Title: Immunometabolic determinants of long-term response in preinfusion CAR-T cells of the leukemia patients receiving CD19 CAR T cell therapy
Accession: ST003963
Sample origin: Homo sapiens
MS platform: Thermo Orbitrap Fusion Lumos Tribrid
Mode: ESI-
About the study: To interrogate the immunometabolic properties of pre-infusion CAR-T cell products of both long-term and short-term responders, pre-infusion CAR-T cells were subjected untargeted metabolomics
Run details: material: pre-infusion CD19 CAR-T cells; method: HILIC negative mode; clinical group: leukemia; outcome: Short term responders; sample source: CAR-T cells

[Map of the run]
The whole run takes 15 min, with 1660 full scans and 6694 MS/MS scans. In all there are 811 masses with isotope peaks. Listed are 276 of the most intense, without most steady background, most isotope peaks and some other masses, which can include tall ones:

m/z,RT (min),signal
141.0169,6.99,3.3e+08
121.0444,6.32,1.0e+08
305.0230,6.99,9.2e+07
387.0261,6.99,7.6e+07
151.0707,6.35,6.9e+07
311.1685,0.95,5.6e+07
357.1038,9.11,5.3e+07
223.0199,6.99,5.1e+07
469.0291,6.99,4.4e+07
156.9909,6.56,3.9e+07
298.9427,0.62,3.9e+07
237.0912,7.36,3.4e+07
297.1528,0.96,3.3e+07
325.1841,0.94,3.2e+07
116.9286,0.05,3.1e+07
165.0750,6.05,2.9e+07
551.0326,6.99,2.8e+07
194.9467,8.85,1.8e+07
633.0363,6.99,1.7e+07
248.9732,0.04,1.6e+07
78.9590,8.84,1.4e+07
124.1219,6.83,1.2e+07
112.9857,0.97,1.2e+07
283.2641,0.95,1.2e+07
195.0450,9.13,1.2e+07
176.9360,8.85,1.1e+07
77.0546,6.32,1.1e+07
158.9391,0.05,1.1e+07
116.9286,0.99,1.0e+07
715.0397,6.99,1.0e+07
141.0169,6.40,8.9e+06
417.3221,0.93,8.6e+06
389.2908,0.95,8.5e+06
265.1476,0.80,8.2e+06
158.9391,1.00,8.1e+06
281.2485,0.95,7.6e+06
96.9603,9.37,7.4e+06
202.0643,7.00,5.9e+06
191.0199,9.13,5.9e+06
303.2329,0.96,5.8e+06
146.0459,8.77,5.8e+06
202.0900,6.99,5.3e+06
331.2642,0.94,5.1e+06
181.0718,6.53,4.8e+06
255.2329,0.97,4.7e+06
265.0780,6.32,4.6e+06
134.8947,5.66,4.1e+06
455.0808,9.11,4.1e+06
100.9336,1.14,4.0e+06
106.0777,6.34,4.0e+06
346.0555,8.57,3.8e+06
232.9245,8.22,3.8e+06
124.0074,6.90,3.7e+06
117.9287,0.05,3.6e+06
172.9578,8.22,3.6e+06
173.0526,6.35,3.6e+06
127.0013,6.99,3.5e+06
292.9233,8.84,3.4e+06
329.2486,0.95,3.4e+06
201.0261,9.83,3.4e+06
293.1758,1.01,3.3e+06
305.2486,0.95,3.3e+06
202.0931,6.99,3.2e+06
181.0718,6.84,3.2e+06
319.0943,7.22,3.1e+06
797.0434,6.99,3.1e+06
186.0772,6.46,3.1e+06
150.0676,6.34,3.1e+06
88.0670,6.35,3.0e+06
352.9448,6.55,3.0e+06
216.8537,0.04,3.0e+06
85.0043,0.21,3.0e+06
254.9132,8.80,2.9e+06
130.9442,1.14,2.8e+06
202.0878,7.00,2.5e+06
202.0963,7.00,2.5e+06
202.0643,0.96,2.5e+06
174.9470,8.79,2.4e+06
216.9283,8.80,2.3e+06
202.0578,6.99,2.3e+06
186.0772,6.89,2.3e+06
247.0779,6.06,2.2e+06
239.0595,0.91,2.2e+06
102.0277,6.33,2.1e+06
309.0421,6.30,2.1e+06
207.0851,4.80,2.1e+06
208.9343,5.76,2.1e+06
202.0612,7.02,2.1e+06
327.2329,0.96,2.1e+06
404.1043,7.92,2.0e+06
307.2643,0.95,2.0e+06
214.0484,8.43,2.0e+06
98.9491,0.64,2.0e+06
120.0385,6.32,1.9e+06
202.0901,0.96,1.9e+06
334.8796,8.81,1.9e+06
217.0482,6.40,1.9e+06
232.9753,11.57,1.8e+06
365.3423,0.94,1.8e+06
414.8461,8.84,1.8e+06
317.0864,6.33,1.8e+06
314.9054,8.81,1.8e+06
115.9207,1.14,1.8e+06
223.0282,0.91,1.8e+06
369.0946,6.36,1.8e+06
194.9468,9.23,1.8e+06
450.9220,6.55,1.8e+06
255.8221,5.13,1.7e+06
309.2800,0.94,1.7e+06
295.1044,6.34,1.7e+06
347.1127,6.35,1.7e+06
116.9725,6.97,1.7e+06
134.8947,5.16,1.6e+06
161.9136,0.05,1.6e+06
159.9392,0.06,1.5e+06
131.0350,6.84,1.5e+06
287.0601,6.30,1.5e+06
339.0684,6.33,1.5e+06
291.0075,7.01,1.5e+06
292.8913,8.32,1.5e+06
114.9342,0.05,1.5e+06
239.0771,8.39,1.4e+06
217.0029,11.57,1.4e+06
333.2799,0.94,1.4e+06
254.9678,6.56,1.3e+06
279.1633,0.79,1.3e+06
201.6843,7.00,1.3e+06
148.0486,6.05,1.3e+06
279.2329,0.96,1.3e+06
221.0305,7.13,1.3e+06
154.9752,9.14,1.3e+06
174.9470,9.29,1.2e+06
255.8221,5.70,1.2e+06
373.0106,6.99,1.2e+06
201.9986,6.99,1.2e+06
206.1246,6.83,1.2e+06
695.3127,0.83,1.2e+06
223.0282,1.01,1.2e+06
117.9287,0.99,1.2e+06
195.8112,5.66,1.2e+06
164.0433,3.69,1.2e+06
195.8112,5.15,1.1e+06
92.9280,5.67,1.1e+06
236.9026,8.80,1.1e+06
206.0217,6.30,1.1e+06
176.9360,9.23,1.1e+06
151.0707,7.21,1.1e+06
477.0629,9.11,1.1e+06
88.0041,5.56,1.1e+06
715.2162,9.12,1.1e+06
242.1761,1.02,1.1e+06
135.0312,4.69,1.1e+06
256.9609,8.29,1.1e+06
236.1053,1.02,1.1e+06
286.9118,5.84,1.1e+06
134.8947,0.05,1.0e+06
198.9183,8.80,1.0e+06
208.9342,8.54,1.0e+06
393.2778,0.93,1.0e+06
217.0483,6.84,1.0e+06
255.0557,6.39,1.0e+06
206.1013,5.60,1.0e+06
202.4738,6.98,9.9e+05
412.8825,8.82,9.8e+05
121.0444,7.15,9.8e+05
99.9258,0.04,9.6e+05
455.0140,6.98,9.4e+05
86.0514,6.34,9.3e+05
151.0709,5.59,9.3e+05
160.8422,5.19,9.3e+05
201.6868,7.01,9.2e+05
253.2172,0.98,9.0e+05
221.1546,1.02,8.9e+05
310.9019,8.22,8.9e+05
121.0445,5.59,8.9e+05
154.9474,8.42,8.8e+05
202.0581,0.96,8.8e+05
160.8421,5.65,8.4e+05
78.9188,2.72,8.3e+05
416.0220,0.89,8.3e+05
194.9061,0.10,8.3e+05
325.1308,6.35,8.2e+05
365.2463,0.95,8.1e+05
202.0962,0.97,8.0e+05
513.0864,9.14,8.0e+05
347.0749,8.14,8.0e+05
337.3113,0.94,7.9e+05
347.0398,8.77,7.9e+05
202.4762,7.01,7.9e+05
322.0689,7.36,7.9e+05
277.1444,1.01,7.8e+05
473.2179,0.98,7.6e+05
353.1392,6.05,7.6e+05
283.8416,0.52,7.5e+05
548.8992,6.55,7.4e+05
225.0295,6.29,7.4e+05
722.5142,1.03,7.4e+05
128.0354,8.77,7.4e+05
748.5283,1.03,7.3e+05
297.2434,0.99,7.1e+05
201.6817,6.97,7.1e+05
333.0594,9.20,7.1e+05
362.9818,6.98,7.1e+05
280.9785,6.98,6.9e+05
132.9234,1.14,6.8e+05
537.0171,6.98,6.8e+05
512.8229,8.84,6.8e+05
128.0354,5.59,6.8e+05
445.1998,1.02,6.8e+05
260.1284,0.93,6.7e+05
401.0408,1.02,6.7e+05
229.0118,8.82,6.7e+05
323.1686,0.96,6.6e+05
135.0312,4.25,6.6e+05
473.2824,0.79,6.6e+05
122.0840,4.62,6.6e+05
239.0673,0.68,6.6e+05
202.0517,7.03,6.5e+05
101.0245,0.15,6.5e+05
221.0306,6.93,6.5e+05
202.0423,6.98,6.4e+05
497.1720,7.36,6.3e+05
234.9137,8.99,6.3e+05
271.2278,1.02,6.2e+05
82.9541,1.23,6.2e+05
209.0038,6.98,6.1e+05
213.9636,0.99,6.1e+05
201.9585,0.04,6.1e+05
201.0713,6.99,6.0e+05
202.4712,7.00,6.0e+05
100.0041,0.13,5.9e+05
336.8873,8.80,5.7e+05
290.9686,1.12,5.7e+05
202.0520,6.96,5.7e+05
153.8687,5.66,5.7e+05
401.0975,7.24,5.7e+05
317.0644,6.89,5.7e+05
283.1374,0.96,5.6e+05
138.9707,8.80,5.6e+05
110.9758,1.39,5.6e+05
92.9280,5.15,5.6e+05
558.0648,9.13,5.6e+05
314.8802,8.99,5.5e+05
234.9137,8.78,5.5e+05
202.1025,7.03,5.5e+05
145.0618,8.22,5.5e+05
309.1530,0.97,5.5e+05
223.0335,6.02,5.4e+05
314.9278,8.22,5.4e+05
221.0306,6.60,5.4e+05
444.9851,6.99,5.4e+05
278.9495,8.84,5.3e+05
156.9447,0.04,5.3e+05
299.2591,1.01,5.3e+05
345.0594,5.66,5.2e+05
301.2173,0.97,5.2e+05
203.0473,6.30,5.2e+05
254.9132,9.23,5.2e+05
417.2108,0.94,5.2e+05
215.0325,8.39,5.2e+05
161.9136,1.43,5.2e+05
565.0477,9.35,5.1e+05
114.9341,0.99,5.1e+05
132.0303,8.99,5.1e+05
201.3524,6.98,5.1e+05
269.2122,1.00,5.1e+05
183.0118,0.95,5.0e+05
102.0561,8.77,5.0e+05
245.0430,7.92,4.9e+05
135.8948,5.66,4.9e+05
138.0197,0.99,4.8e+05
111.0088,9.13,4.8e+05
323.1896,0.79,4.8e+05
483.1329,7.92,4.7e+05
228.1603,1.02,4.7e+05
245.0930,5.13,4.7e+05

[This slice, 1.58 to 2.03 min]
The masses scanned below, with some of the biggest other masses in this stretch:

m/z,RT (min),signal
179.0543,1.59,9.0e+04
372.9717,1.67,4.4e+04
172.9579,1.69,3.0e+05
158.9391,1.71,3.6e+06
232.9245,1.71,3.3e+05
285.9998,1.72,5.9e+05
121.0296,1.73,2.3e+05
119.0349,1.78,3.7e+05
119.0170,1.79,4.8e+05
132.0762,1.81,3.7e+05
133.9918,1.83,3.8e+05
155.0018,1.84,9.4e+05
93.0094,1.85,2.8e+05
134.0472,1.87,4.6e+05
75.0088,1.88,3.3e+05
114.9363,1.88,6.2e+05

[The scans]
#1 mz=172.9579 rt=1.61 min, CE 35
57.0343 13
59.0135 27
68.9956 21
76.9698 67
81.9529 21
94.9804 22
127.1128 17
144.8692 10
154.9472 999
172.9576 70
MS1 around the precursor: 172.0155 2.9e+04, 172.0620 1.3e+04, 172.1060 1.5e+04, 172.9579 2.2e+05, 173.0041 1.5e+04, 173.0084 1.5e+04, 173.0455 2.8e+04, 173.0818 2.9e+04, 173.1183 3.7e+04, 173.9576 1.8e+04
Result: Reads as inorganic or metal-containing ion.

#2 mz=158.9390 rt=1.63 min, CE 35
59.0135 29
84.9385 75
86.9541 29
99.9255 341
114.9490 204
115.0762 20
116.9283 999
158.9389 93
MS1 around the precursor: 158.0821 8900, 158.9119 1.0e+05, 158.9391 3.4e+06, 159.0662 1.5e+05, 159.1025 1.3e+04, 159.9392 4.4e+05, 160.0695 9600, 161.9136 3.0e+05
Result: Reads as inorganic or metal-containing ion.

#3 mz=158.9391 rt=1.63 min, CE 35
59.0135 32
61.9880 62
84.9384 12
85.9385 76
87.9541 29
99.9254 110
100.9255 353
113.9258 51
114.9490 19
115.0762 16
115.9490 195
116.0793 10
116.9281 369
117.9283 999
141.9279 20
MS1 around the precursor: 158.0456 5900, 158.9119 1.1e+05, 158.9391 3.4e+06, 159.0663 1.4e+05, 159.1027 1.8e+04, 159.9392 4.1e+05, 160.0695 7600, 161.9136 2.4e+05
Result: Reads as inorganic or metal-containing ion.

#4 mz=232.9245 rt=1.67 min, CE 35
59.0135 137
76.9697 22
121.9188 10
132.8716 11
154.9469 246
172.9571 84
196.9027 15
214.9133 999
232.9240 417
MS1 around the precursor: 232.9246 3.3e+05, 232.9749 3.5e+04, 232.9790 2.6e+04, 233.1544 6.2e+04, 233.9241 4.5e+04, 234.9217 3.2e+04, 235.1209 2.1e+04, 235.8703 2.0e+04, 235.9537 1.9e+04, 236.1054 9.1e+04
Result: Reads as inorganic or metal-containing ion.

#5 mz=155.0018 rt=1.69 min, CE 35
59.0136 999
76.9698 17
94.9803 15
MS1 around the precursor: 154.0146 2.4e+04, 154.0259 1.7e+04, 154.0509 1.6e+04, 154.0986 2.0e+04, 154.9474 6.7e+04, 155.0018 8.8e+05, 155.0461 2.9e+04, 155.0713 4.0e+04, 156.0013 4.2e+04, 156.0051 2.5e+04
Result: Best ion formula, uncertain: C3H7O5S-. This spectrum alone may not be enough to confirm it.
Annotated peaks:
59.0136: C2H3O2- (CH4O3S lost)
Candidates for C3H8O5S [M-H]-, with the chance of each:
LLQ, O=S(=O)(O)CC(O)CO 0.45
2,2-dihydroxypropane-1-sulfonic acid, CC(O)(O)CS(=O)(=O)O 0.03
not listed 0.52

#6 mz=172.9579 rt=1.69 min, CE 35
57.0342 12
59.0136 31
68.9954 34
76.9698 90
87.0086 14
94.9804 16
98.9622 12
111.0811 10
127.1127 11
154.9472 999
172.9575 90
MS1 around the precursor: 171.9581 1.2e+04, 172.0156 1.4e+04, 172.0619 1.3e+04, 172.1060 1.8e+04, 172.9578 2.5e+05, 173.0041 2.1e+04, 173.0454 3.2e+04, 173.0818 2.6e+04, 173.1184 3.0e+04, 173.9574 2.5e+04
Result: Reads as inorganic or metal-containing ion.

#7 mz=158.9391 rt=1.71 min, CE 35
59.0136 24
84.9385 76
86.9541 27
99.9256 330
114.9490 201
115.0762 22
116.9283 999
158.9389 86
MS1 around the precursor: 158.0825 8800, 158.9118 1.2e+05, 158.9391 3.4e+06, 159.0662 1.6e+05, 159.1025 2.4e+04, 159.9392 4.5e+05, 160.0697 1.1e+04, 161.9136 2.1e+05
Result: Reads as inorganic or metal-containing ion.

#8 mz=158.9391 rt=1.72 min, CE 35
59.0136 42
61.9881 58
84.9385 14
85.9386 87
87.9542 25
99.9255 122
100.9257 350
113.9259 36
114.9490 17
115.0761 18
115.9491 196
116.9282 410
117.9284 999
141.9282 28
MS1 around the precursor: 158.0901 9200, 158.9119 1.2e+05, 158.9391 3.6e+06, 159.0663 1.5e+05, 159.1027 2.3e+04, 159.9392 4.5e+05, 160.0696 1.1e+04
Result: Reads as inorganic or metal-containing ion.

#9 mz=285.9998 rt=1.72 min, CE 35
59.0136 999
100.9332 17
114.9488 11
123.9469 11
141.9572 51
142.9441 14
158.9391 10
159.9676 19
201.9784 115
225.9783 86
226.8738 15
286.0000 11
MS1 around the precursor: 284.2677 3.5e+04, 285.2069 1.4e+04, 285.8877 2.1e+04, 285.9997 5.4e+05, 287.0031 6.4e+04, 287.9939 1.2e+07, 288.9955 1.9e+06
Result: Tentative formulas, best first: C6H10ClN3O6P-, score 0.08. Fragments with one fitting formula: 59.0136 C2H3O2-.

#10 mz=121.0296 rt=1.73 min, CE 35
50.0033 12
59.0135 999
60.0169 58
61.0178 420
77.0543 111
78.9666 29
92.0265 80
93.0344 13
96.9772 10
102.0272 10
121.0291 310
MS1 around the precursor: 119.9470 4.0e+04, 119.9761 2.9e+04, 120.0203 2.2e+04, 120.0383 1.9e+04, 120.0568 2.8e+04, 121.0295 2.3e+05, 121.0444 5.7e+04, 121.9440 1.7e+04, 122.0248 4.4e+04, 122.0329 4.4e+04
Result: Likely formula C7H6O2 ([M-H]-, ion C7H5O2-).

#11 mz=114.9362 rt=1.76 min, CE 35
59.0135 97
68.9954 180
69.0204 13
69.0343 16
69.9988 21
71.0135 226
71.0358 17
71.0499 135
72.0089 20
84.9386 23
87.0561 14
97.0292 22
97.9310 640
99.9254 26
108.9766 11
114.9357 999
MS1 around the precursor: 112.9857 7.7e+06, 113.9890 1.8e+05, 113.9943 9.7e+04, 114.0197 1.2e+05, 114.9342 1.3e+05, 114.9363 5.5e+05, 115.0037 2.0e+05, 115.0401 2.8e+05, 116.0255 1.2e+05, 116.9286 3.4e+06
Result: Not annotated. The spectrum may be mixed.

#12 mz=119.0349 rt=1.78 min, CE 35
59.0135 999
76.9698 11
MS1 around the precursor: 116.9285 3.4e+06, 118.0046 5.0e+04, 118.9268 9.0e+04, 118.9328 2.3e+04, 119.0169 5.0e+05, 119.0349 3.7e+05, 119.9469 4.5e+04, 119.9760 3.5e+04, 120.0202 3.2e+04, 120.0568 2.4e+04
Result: Composition C4H7O4-; not identified further. The spectrum may be mixed.
Annotated peaks:
59.0135: C2H3O2- (C2H4O2 lost)

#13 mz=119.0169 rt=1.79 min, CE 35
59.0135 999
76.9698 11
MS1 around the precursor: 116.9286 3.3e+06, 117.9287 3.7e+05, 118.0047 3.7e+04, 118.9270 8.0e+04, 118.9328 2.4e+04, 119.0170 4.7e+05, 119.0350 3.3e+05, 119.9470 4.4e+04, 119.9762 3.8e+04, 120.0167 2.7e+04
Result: Likely formula C4H8O2S ([M-H]-, ion C4H7O2S-). The spectrum may be mixed.
Annotated peaks:
59.0135: C2H3O2- (C2H4S lost)
Candidates for C4H8O2S [M-H]-, with the chance of each:
3-(Methylthio)propionic acid, CSCCC(=O)O 0.21
2-sulfanylethyl acetate, CC(=O)OCCS 0.03
not listed 0.76

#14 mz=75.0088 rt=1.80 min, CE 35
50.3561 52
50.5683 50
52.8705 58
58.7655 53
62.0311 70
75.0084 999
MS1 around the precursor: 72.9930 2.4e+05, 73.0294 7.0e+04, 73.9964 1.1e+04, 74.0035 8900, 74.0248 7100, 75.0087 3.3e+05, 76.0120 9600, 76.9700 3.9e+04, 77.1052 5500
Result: Composition C2H3O3-; not identified further. A better scan would help confirm this.

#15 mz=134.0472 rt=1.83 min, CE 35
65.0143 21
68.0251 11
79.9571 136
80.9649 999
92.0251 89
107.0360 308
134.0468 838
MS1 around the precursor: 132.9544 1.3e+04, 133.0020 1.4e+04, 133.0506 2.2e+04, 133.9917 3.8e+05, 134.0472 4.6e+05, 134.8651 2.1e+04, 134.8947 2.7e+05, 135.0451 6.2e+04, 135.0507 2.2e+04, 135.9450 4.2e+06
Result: Composition C5H4N5-; not identified further.

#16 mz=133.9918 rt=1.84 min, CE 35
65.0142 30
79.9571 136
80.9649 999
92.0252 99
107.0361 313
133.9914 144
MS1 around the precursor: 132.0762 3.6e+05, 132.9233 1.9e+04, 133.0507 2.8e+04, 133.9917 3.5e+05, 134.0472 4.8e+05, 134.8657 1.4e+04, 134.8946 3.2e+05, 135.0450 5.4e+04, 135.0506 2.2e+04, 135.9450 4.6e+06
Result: Likely 2-cyanoethanesulfonic acid, N#CCCS(=O)(=O)O (C3H5NO3S, [M-H]-). The spectrum may be mixed.
Annotated peaks:
133.9914: C3H4NO3S- (precursor)
80.9649: HO3S- (C3H3N lost)
Candidates for C3H5NO3S [M-H]-, with the chance of each:
2-cyanoethanesulfonic acid, N#CCCS(=O)(=O)O 0.77
not listed 0.23

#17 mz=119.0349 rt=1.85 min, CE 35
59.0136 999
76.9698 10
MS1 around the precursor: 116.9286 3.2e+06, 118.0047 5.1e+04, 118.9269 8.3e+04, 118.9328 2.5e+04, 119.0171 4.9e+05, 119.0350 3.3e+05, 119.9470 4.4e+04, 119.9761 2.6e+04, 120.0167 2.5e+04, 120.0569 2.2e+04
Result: Composition C4H7O4-; not identified further. The spectrum may be mixed.
Annotated peaks:
59.0136: C2H3O2- (C2H4O2 lost)

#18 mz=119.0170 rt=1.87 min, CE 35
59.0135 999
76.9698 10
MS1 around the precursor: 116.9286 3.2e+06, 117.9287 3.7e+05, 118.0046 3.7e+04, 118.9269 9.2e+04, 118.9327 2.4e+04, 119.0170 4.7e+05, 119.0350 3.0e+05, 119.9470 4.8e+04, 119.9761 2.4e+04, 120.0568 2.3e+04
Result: Likely formula C4H8O2S ([M-H]-, ion C4H7O2S-).
Annotated peaks:
59.0135: C2H3O2- (C2H4S lost)
Candidates for C4H8O2S [M-H]-, with the chance of each:
3-(Methylthio)propionic acid, CSCCC(=O)O 0.21
2-sulfanylethyl acetate, CC(=O)OCCS 0.03
not listed 0.76

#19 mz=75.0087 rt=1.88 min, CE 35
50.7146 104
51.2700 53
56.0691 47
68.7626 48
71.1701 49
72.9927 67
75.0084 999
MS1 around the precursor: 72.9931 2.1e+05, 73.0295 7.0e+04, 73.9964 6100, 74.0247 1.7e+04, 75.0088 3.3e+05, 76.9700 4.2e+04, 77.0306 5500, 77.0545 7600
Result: Composition C2H3O3-; not identified further. A better scan would help confirm this.

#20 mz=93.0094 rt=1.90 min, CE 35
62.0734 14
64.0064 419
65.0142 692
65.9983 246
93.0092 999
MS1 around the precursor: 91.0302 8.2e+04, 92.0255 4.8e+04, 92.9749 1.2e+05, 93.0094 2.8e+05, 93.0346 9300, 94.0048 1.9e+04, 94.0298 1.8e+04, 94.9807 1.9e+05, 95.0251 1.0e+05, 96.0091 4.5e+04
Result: [M-H]- of C4H2N2O; best candidate, uncertain: 2-(hydroxymethylidene)propanedinitrile, N#CC(C#N)=CO.
Annotated peaks:
93.0092: C4HN2O- (precursor)
65.9983: C3NO- (HCN lost)
65.0142: C3HN2- (CO lost)
64.0064: C3N2-•
Candidates for C4H2N2O [M-H]-, with the chance of each:
2-(hydroxymethylidene)propanedinitrile, N#CC(C#N)=CO 0.52
not listed 0.48

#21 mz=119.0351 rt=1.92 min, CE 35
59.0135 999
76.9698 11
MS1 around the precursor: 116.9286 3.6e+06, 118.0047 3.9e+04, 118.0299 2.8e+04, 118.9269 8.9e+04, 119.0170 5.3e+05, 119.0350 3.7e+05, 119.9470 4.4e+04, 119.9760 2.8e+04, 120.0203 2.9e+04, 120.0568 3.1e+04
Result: Composition C4H7O4-; not identified further. The spectrum may be mixed.
Annotated peaks:
59.0135: C2H3O2- (C2H4O2 lost)

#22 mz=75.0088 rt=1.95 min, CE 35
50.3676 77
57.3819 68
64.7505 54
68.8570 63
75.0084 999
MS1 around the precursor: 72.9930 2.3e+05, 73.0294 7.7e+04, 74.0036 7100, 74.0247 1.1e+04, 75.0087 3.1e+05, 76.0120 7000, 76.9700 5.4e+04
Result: Composition C2H3O3-; not identified further. A better scan would help confirm this.

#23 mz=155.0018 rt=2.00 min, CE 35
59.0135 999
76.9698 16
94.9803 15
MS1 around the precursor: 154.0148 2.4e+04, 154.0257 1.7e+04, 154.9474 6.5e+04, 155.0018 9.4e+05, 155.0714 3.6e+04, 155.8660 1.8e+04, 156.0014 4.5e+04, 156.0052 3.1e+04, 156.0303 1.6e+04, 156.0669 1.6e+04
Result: Best ion formula, uncertain: C3H7O5S-. This spectrum alone may not be enough to confirm it.
Annotated peaks:
59.0135: C2H3O2- (CH4O3S lost)
Candidates for C3H8O5S [M-H]-, with the chance of each:
LLQ, O=S(=O)(O)CC(O)CO 0.45
2,2-dihydroxypropane-1-sulfonic acid, CC(O)(O)CS(=O)(=O)O 0.03
not listed 0.52

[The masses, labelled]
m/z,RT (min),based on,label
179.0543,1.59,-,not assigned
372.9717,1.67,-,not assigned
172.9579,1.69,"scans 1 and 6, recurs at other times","probably an inorganic or metal-containing ion (perhaps background, or a peak's tail)"
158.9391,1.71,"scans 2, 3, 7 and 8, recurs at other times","probably an inorganic or metal-containing ion (perhaps background, or a peak's tail)"
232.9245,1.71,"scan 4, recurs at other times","probably an inorganic or metal-containing ion (perhaps background, or a peak's tail)"
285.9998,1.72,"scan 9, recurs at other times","not assigned (perhaps background, or a peak's tail)"
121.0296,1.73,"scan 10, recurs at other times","probably C7H6O2 [M-H]- (perhaps background, or a peak's tail)"
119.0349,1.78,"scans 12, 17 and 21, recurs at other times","C4H7O4- (the spectrum may be mixed) (perhaps background, or a peak's tail)"
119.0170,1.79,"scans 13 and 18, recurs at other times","probably C4H8O2S [M-H]- (the spectrum may be mixed) (perhaps background, or a peak's tail)"
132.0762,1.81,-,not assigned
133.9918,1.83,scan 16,"likely 2-cyanoethanesulfonic acid, C3H5NO3S [M-H]- (the spectrum may be mixed)"
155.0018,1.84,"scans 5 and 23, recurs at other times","tentatively C3H7O5S- (perhaps background, or a peak's tail)"
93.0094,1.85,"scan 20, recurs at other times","tentatively 2-(hydroxymethylidene)propanedinitrile, C4H2N2O [M-H]- (perhaps background, or a peak's tail)"
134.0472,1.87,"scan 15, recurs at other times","probably C5H4N5- (perhaps background, or a peak's tail)"
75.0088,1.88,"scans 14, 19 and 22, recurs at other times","probably C2H3O3- (perhaps background, or a peak's tail)"
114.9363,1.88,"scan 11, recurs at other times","not assigned (perhaps background, or a peak's tail)"